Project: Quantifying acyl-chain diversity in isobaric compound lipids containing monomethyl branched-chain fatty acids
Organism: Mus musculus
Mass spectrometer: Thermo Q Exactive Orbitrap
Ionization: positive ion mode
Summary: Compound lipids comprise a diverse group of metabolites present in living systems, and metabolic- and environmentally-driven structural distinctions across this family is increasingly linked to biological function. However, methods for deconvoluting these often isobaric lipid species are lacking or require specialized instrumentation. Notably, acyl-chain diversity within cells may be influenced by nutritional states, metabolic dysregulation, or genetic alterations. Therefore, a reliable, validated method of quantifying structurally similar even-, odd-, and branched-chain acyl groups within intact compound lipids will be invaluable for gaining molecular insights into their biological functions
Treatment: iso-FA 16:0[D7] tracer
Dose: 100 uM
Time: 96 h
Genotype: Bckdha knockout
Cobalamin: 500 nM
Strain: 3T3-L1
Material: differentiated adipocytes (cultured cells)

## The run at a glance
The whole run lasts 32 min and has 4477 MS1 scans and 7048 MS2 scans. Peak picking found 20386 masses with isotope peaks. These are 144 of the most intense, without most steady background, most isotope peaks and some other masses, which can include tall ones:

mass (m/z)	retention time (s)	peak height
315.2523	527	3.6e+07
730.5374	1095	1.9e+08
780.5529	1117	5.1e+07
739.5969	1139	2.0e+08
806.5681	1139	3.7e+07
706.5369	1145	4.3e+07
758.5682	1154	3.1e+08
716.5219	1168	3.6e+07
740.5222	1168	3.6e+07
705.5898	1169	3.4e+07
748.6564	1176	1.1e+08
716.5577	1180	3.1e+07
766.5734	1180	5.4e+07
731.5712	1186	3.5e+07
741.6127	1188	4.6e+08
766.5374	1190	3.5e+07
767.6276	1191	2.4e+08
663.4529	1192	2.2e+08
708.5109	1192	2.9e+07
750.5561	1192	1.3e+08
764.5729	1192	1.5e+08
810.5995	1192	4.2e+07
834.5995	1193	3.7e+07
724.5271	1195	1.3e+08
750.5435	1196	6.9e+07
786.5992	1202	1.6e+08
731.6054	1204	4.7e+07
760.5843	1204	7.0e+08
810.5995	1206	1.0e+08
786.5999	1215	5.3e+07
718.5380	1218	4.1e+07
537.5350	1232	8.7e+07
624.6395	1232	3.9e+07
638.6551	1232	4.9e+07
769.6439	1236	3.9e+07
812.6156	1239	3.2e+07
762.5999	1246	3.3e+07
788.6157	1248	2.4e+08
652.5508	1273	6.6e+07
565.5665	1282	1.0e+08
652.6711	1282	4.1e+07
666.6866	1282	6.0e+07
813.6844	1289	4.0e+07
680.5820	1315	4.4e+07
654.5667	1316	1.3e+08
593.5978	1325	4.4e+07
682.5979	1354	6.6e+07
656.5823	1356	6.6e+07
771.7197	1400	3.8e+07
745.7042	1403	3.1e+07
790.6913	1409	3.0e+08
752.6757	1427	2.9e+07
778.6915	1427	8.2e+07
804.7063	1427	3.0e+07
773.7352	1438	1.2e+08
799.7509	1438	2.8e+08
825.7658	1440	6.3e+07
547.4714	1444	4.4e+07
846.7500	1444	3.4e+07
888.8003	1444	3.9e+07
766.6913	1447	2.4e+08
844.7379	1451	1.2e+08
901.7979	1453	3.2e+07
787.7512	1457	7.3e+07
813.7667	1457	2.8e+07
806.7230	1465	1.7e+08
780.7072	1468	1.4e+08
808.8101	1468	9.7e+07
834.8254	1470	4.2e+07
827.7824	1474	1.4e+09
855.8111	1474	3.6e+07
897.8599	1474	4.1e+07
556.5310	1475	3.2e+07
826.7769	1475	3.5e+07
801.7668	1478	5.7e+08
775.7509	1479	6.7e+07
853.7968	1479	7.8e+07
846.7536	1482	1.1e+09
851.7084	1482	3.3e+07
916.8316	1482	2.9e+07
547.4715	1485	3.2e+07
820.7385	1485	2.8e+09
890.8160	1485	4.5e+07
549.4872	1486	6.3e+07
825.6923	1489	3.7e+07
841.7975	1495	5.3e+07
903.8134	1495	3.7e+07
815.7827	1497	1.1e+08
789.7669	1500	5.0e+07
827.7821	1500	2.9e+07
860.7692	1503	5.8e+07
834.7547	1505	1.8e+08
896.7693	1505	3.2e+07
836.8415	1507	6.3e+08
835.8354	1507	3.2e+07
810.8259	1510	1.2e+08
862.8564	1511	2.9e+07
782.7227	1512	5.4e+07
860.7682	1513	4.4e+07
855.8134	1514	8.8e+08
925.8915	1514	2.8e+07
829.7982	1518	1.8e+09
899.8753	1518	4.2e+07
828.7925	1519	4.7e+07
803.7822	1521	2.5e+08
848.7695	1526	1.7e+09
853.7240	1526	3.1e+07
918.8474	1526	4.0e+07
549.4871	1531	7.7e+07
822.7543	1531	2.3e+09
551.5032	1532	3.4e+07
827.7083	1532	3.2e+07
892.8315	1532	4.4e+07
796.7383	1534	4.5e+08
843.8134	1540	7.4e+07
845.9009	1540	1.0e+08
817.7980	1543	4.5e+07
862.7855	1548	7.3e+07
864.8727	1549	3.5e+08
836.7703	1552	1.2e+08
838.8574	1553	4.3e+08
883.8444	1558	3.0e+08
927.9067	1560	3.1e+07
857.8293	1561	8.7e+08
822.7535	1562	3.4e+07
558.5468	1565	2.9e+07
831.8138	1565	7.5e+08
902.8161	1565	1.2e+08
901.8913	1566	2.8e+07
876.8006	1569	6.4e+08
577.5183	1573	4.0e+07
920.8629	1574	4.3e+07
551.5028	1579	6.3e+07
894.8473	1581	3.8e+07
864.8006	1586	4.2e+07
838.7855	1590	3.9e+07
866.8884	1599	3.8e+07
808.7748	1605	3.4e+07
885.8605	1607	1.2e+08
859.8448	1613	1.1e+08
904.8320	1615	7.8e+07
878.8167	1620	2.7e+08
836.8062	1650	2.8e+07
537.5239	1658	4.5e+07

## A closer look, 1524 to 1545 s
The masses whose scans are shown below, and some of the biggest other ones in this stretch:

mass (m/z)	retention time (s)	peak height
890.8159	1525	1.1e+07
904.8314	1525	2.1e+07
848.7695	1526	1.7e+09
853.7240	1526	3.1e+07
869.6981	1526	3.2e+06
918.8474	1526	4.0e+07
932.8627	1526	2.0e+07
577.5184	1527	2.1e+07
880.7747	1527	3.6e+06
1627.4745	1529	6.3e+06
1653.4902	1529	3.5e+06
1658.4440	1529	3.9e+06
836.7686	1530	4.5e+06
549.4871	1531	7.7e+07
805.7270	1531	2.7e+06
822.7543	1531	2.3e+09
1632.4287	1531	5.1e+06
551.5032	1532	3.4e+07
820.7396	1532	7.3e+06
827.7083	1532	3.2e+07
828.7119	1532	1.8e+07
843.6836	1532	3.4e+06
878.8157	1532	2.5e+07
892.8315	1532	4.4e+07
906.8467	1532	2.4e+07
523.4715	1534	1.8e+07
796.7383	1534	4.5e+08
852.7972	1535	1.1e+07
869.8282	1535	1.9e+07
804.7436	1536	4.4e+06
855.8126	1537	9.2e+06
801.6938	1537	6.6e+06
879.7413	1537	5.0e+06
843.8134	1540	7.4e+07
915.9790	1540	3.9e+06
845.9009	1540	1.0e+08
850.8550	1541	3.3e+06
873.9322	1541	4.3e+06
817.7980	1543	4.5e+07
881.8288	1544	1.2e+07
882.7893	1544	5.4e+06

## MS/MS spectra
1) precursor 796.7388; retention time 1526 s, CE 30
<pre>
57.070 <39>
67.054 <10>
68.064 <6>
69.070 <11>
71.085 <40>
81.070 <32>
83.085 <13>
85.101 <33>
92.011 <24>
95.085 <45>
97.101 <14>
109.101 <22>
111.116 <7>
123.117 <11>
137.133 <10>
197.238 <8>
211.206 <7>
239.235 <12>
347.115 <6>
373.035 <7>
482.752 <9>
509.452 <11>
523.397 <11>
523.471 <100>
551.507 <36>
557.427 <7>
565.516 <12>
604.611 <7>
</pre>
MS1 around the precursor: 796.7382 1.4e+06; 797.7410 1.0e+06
Lipid: TG 46:0 (C49H94O6, [M+NH4]+).
Annotated peaks:
- 565.516 = C36H69O4+
- 523.471 = C33H63O4+
- 239.235 = C16H31O+
- 137.133 = C10H17+
- 123.117 = C9H15+
- 111.116 = C8H15+
- 109.101 = C8H13+
- 97.101 = C7H13+
- 95.085 = C7H11+
- 85.101 = C6H13+
- 83.085 = C6H11+
- 81.070 = C6H9+
- 71.085 = C5H11+
- 69.070 = C5H9+
- 67.054 = C5H7+
- 57.070 = C4H9+

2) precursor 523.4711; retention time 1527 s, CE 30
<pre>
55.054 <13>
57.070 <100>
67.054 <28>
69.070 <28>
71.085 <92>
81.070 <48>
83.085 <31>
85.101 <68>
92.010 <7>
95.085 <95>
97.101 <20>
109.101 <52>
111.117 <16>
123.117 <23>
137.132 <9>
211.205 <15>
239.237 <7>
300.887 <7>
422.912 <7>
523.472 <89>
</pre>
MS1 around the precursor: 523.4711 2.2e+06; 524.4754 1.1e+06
Appears at about the same time as scan 1, which has this ion among its fragments, so it may be a piece broken off in the ion source. Going by this scan only: Ion formula C33H63O4+; adduct and structure open. (p = 1.00). Likely class: Glycerolipids.
Annotated peaks:
- 523.472 = precursor
- 239.237 = C16H31O+
- 211.205 = C14H27O+
- 137.132 = C10H17+
- 123.117 = C9H15+
- 111.117 = C8H15+
- 109.101 = C8H13+
- 97.101 = C7H13+
- 95.085 = C7H11+
- 85.101 = C6H13+
- 83.085 = C6H11+
- 81.070 = C6H9+
- 71.085 = C5H11+
- 69.070 = C5H9+
- 67.054 = C5H7+
- 57.070 = C4H9+
- 55.054 = C4H7+

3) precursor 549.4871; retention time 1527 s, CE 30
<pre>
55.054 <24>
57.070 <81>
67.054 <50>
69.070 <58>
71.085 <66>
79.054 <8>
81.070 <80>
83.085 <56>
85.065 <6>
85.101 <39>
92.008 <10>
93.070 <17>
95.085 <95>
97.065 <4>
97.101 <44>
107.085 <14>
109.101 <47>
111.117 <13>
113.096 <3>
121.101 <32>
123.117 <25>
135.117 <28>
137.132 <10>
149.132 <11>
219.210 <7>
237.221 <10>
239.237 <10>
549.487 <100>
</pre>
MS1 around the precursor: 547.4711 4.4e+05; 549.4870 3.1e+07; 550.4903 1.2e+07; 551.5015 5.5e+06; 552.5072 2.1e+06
Ion formula C35H65O4+; adduct and structure open. (p = 1.00). Likely class: Glycerolipids.
Annotated peaks:
- 549.487 = precursor
- 239.237 = C16H31O+
- 237.221 = C16H29O+
- 219.210 = C16H27+
- 149.132 = C11H17+
- 137.132 = C10H17+
- 135.117 = C10H15+
- 123.117 = C9H15+
- 121.101 = C9H13+
- 111.117 = C8H15+
- 109.101 = C8H13+
- 107.085 = C8H11+
- 97.101 = C7H13+
- 97.065 = C6H9O+
- 95.085 = C7H11+
- 93.070 = C7H9+
- 85.101 = C6H13+
- 85.065 = C5H9O+
- 83.085 = C6H11+
- 81.070 = C6H9+
- 79.054 = C6H7+
- 71.085 = C5H11+
- 69.070 = C5H9+
- 67.054 = C5H7+
- 57.070 = C4H9+
- 55.054 = C4H7+

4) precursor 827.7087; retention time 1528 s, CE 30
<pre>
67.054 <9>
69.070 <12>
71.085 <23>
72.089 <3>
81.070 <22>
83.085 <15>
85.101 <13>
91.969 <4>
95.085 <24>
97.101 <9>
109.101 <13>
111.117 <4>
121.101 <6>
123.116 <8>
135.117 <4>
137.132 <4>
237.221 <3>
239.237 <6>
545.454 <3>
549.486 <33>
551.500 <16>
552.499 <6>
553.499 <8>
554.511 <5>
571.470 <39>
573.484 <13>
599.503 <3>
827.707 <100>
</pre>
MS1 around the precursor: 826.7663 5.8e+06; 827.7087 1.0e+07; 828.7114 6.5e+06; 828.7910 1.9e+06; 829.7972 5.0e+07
Likely formula C51H96O6 ([M+Na]+, ion C51H96NaO6+). (p = 0.93). Likely class: Glycerolipids.
Annotated peaks:
- 827.707 = precursor
- 571.470 = C35H64NaO4+
- 239.237 = C16H31O+
- 237.221 = C16H29O+
- 137.132 = C10H17+
- 135.117 = C10H15+
- 123.116 = C9H15+
- 121.101 = C9H13+
- 111.117 = C8H15+
- 109.101 = C8H13+
- 97.101 = C7H13+
- 95.085 = C7H11+
- 85.101 = C6H13+
- 83.085 = C6H11+
- 81.070 = C6H9+
- 71.085 = C5H11+
- 69.070 = C5H9+
- 67.054 = C5H7+

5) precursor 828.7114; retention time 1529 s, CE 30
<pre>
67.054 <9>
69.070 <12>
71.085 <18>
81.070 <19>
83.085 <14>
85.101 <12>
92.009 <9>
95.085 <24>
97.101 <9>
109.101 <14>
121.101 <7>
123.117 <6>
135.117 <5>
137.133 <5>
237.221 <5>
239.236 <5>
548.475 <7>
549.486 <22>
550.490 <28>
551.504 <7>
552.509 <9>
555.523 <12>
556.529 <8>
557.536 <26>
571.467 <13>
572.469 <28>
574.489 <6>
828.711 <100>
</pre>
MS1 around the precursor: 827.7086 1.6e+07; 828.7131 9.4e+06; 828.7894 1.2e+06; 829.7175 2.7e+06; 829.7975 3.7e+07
Ion formula C51H96NaO6+; adduct and structure open. (p = 0.93) Likely class: Glycerolipids. The selected precursor is its M+1 isotope peak.

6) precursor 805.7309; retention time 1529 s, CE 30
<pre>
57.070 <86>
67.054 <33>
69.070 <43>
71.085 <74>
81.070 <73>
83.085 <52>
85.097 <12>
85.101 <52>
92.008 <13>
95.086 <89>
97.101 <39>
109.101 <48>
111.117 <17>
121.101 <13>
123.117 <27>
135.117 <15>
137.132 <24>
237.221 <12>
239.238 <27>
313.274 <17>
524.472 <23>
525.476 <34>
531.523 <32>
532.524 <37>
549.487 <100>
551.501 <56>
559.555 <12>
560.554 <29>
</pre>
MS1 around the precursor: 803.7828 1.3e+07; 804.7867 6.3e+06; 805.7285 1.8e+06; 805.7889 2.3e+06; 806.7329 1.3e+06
Appears at about the same time as scan 4, and the two masses fit one molecule, C51H96O6, as [M+Na]+ there and [M+H]+ here. That would make the ion C51H97O6+.
Annotated peaks:
- 551.501 = C35H67O4+
- 549.487 = C35H65O4+
- 313.274 = C19H37O3+
- 237.221 = C16H29O+
- 137.132 = C10H17+
- 135.117 = C10H15+
- 123.117 = C9H15+
- 121.101 = C9H13+
- 111.117 = C8H15+
- 109.101 = C8H13+
- 97.101 = C7H13+
- 95.086 = C7H11+
- 85.101 = C6H13+
- 83.085 = C6H11+
- 81.070 = C6H9+
- 71.085 = C5H11+
- 69.070 = C5H9+
- 67.054 = C5H7+
- 57.070 = C4H9+

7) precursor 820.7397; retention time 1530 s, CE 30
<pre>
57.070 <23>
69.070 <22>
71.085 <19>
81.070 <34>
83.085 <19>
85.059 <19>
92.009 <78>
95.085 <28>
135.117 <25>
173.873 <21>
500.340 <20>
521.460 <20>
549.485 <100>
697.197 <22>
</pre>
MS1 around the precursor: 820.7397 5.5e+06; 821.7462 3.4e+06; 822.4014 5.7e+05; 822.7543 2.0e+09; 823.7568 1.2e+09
Likely formula C51H94O6 ([M+NH4]+, ion C51H98NO6+). (p = 1.00).
Annotated peaks:
- 549.485 = C35H65O4+
- 135.117 = C10H15+
- 95.085 = C7H11+
- 83.085 = C6H11+
- 81.070 = C6H9+
- 71.085 = C5H11+
- 69.070 = C5H9+
- 57.070 = C4H9+

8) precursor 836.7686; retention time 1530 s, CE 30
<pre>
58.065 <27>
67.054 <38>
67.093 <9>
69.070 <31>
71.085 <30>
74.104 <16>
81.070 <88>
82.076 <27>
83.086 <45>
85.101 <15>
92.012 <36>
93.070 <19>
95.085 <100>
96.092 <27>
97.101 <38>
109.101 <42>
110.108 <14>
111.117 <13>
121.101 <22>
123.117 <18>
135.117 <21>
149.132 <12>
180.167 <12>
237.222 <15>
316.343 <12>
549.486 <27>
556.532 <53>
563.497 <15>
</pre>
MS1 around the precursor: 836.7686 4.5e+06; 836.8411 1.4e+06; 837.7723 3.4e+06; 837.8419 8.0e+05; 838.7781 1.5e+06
Ion formula C52H102NO6+; adduct and structure open. (p = 1.00). Likely class: Glycerolipids.
Annotated peaks:
- 549.486 = C35H65O4+
- 149.132 = C11H17+
- 135.117 = C10H15+
- 123.117 = C9H15+
- 121.101 = C9H13+
- 111.117 = C8H15+
- 109.101 = C8H13+
- 97.101 = C7H13+
- 95.085 = C7H11+
- 93.070 = C7H9+
- 85.101 = C6H13+
- 83.086 = C6H11+
- 81.070 = C6H9+
- 71.085 = C5H11+
- 69.070 = C5H9+
- 67.054 = C5H7+

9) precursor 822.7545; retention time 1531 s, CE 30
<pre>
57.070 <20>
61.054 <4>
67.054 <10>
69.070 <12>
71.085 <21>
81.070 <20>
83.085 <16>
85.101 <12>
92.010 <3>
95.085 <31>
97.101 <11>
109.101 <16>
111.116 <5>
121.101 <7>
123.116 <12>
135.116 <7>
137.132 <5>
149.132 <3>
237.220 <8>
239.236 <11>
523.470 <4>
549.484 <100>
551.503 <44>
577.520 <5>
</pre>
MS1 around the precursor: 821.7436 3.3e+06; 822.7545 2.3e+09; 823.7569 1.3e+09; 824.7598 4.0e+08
Elutes with scan 4, and the two masses fit one molecule, C51H96O6, as [M+Na]+ there and [M+NH4]+ here. Lipid: TG 48:1 (C51H96O6, [M+NH4]+).
Annotated peaks:
- 577.520 = C37H69O4+
- 551.503 = C35H67O4+
- 549.484 = C35H65O4+
- 239.236 = C16H31O+
- 237.220 = C16H29O+
- 137.132 = C10H17+
- 135.116 = C10H15+
- 123.116 = C9H15+
- 121.101 = C9H13+
- 111.116 = C8H15+
- 109.101 = C8H13+
- 97.101 = C7H13+
- 95.085 = C7H11+
- 85.101 = C6H13+
- 83.085 = C6H11+
- 81.070 = C6H9+
- 71.085 = C5H11+
- 69.070 = C5H9+
- 67.054 = C5H7+
- 57.070 = C4H9+

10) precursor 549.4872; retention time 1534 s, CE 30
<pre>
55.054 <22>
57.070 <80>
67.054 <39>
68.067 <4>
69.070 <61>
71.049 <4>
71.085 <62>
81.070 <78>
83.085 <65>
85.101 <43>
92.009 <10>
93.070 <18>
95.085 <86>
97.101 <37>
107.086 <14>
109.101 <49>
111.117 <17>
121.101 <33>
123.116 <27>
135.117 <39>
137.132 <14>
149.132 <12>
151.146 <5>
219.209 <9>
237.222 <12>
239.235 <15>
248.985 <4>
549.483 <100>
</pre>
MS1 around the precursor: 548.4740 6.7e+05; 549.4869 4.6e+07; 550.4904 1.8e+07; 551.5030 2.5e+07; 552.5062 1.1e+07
Precursor ion composition C35H65O4+; no structure assigned.
Annotated peaks:
- 549.483 = precursor
- 149.132 = C11H17+
- 137.132 = C10H17+
- 135.117 = C10H15+
- 123.116 = C9H15+
- 121.101 = C9H13+
- 111.117 = C8H15+
- 109.101 = C8H13+
- 107.086 = C8H11+
- 97.101 = C7H13+
- 95.085 = C7H11+
- 93.070 = C7H9+
- 85.101 = C6H13+
- 83.085 = C6H11+
- 81.070 = C6H9+
- 71.085 = C5H11+
- 71.049 = C4H7O+
- 69.070 = C5H9+
- 67.054 = C5H7+
- 57.070 = C4H9+
- 55.054 = C4H7+

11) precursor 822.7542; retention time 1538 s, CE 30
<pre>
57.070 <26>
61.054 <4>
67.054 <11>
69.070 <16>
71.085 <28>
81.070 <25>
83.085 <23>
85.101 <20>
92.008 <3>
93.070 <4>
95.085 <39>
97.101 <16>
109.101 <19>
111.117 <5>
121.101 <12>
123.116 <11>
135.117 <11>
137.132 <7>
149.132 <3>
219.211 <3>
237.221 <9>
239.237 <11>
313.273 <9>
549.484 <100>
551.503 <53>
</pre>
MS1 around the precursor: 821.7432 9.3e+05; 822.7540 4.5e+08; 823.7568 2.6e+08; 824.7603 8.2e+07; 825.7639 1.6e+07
Comes out with scan 4, and the two masses fit one molecule, C51H96O6, as [M+Na]+ there and [M+NH4]+ here. Level 3: TG 48:1 | C51H96O6 | [M+NH4]+.
Annotated peaks:
- 551.503 = C35H67O4+
- 313.273 = C19H37O3+
- 239.237 = C16H31O+
- 237.221 = C16H29O+
- 137.132 = C10H17+
- 135.117 = C10H15+
- 123.116 = C9H15+
- 121.101 = C9H13+
- 111.117 = C8H15+
- 109.101 = C8H13+
- 97.101 = C7H13+
- 95.085 = C7H11+
- 93.070 = C7H9+
- 85.101 = C6H13+
- 83.085 = C6H11+
- 81.070 = C6H9+
- 71.085 = C5H11+
- 69.070 = C5H9+
- 67.054 = C5H7+
- 57.070 = C4H9+

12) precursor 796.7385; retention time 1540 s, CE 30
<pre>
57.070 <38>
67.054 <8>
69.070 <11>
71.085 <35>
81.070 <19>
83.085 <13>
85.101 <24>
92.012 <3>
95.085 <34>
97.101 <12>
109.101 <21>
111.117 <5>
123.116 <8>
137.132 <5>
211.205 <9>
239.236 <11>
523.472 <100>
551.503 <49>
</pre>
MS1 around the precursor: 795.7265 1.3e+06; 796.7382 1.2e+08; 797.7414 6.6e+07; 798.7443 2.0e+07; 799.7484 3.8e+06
Lipid: TG 46:0 (C49H94O6, [M+NH4]+).
Annotated peaks:
- 551.503 = C35H67O4+
- 523.472 = C33H63O4+
- 239.236 = C16H31O+
- 211.205 = C14H27O+
- 137.132 = C10H17+
- 123.116 = C9H15+
- 111.117 = C8H15+
- 109.101 = C8H13+
- 97.101 = C7H13+
- 95.085 = C7H11+
- 85.101 = C6H13+
- 83.085 = C6H11+
- 81.070 = C6H9+
- 71.085 = C5H11+
- 69.070 = C5H9+
- 67.054 = C5H7+
- 57.070 = C4H9+

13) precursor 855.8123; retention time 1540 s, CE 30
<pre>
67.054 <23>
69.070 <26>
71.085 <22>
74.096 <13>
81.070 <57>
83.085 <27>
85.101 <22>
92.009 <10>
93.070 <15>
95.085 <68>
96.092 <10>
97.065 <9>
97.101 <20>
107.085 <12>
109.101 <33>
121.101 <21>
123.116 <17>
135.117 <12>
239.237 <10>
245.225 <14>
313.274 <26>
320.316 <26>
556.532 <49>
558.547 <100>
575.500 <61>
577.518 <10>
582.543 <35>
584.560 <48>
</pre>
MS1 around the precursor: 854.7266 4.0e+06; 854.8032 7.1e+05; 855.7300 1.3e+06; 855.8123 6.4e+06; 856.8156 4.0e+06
Low-mass fragments fit 123.116 C9H15+, 121.101 C9H13+, 109.101 C8H13+, 107.085 C8H11+, 97.101 C7H13+, 97.065 C6H9O+, 95.085 C7H11+, 93.070 C7H9+, 85.101 C6H13+, 83.085 C6H11+, 81.070 C6H9+, 74.096 C4H12N+, 71.085 C5H11+, 69.070 C5H9+, 67.054 C5H7+.

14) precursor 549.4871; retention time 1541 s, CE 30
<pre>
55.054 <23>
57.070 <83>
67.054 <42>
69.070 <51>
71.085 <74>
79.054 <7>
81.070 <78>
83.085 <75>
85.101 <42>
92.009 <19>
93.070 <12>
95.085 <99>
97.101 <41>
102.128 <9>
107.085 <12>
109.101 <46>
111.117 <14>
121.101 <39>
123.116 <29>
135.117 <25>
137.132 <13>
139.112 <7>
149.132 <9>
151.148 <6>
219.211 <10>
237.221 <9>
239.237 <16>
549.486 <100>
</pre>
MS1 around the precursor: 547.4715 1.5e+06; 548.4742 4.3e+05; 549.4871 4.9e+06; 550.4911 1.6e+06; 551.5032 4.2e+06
Ion formula C35H65O4+; adduct and structure open. (p = 1.00). Likely class: Glycerolipids.
Annotated peaks:
- 549.486 = precursor
- 239.237 = C16H31O+
- 237.221 = C16H29O+
- 219.211 = C16H27+
- 151.148 = C11H19+
- 149.132 = C11H17+
- 139.112 = C9H15O+
- 137.132 = C10H17+
- 135.117 = C10H15+
- 123.116 = C9H15+
- 121.101 = C9H13+
- 111.117 = C8H15+
- 109.101 = C8H13+
- 107.085 = C8H11+
- 97.101 = C7H13+
- 95.085 = C7H11+
- 93.070 = C7H9+
- 85.101 = C6H13+
- 83.085 = C6H11+
- 81.070 = C6H9+
- 79.054 = C6H7+
- 71.085 = C5H11+
- 69.070 = C5H9+
- 67.054 = C5H7+
- 57.070 = C4H9+
- 55.054 = C4H7+

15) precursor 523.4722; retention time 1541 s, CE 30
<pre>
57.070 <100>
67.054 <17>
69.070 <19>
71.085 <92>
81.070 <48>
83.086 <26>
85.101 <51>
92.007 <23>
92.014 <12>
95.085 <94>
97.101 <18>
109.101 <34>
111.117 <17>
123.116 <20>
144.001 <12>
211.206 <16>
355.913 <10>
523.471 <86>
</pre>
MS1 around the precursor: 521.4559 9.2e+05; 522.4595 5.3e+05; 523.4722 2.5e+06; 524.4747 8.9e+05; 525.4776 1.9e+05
This mass peaks at the same time as that of scan 1, whose fragments include this mass, so it may be a piece broken off in the ion source. Going by this scan only: Ion formula C33H63O4+; adduct and structure open. (p = 1.00).
Annotated peaks:
- 523.471 = precursor
- 211.206 = C14H27O+
- 123.116 = C9H15+
- 111.117 = C8H15+
- 109.101 = C8H13+
- 97.101 = C7H13+
- 95.085 = C7H11+
- 85.101 = C6H13+
- 83.086 = C6H11+
- 81.070 = C6H9+
- 71.085 = C5H11+
- 69.070 = C5H9+
- 67.054 = C5H7+
- 57.070 = C4H9+

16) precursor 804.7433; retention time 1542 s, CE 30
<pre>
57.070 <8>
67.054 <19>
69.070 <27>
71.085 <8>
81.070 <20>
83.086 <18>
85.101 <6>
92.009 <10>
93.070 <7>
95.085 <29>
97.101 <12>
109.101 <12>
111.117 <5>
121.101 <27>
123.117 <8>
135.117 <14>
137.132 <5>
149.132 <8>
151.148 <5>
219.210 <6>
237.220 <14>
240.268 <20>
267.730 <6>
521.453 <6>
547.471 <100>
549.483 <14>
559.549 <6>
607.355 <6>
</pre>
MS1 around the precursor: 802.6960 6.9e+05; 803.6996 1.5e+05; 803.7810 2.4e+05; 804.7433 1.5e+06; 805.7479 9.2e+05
Best ion formula, uncertain: C51H98NO5+.
Annotated peaks:
- 547.471 = C35H63O4+
- 521.453 = C33H61O4+
- 240.268 = C16H34N+
- 237.220 = C16H29O+
- 219.210 = C16H27+
- 151.148 = C11H19+
- 149.132 = C11H17+
- 137.132 = C10H17+
- 135.117 = C10H15+
- 123.117 = C9H15+
- 121.101 = C9H13+
- 111.117 = C8H15+
- 109.101 = C8H13+
- 97.101 = C7H13+
- 95.085 = C7H11+
- 93.070 = C7H9+
- 85.101 = C6H13+
- 83.086 = C6H11+
- 81.070 = C6H9+
- 71.085 = C5H11+
- 69.070 = C5H9+
- 67.054 = C5H7+
- 57.070 = C4H9+

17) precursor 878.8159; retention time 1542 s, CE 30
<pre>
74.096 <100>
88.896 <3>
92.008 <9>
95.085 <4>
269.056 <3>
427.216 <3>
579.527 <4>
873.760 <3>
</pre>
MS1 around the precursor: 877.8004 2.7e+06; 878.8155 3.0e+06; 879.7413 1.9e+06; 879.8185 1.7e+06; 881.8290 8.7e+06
Ion formula C55H108NO6+; adduct and structure open. A better scan would help confirm this. (p = 0.91).
Annotated peaks:
- 95.085 = C7H11+

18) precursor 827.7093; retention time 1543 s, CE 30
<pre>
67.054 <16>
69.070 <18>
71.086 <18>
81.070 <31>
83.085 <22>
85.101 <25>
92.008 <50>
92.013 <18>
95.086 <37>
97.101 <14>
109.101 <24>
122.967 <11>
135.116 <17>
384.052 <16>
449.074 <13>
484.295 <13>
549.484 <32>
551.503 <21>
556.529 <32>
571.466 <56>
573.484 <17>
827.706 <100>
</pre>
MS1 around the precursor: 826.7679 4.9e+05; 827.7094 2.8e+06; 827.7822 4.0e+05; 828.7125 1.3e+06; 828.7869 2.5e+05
Comes out with scan 9, and the two masses fit one molecule, C51H96O6, as [M+NH4]+ there and [M+Na]+ here. The ion is then C51H96NaO6+.
Annotated peaks:
- 827.706 = precursor
- 573.484 = C35H66NaO4+
- 571.466 = C35H64NaO4+
- 551.503 = C35H67O4+
- 549.484 = C33H66NaO4+
- 135.116 = C10H15+
- 109.101 = C8H13+
- 97.101 = C7H13+
- 95.086 = C7H11+
- 85.101 = C6H13+
- 83.085 = C6H11+
- 81.070 = C6H9+
- 71.086 = C5H11+
- 69.070 = C5H9+
- 67.054 = C5H7+

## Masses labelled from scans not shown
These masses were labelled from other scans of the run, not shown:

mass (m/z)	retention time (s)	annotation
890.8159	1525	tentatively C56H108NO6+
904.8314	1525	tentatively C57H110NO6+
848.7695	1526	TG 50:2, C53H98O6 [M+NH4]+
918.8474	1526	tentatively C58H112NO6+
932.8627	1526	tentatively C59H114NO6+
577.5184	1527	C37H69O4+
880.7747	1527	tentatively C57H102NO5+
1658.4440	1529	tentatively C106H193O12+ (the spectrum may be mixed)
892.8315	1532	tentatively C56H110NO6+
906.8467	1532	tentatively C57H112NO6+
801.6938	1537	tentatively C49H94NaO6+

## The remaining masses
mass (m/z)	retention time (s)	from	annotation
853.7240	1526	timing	probably [M+Na]+ of the molecule that gives 848.7695 (TG 50:2)
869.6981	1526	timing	probably [M+K]+ of the molecule that gives 848.7695 (TG 50:2)
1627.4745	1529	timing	probably [2M+NH4]+ of the molecule that gives 822.7543 (TG 48:1)
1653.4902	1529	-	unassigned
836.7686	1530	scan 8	C52H102NO6+
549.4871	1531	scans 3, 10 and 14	C35H65O4+
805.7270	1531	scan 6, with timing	probably [M+H]+ of the molecule that gives 822.7543 (TG 48:1)
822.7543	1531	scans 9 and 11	TG 48:1, C51H96O6 [M+NH4]+
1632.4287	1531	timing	probably [2M+Na]+ of the molecule that gives 822.7543 (TG 48:1)
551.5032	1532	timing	probably an in-source fragment of the molecule that gives 822.7543 (TG 48:1)
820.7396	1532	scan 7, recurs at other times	probably C51H94O6 [M+NH4]+ (perhaps background, or a peak's tail)
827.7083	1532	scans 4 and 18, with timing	probably [M+Na]+ of the molecule that gives 822.7543 (TG 48:1)
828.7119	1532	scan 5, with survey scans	probably an isotope peak of 827.7083
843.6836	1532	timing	probably [M+K]+ of the molecule that gives 822.7543 (TG 48:1)
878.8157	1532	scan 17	probably C55H108NO6+
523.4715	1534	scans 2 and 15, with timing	C33H63O4+, probably an in-source fragment of the molecule that gives 796.7383 (TG 46:0)
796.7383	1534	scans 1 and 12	TG 46:0, C49H94O6 [M+NH4]+
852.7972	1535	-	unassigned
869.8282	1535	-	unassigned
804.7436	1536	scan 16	tentatively C51H98NO5+
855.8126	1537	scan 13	unassigned
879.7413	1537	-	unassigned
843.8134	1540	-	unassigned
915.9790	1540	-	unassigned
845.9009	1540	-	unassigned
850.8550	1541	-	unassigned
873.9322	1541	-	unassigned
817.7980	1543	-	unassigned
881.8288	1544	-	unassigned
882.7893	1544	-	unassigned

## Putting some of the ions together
- At 1526 s, 3 masses probably come from one molecule, TG 50:2 (C53H98O6): 848.7695 [M+NH4]+, 853.7240 [M+Na]+ and 869.6981 [M+K]+.
- At 1531 s, 7 masses probably come from one molecule, TG 48:1 (C51H96O6): 822.7543 [M+NH4]+, 805.7270 [M+H]+, 827.7083 [M+Na]+, 843.6836 [M+K]+, 1632.4287 [2M+Na]+, 1627.4745 [2M+NH4]+ and 551.5032 fragment.
- At 1534 s, 2 masses probably come from one molecule, TG 46:0 (C49H94O6): 796.7383 [M+NH4]+ and 523.4715 fragment.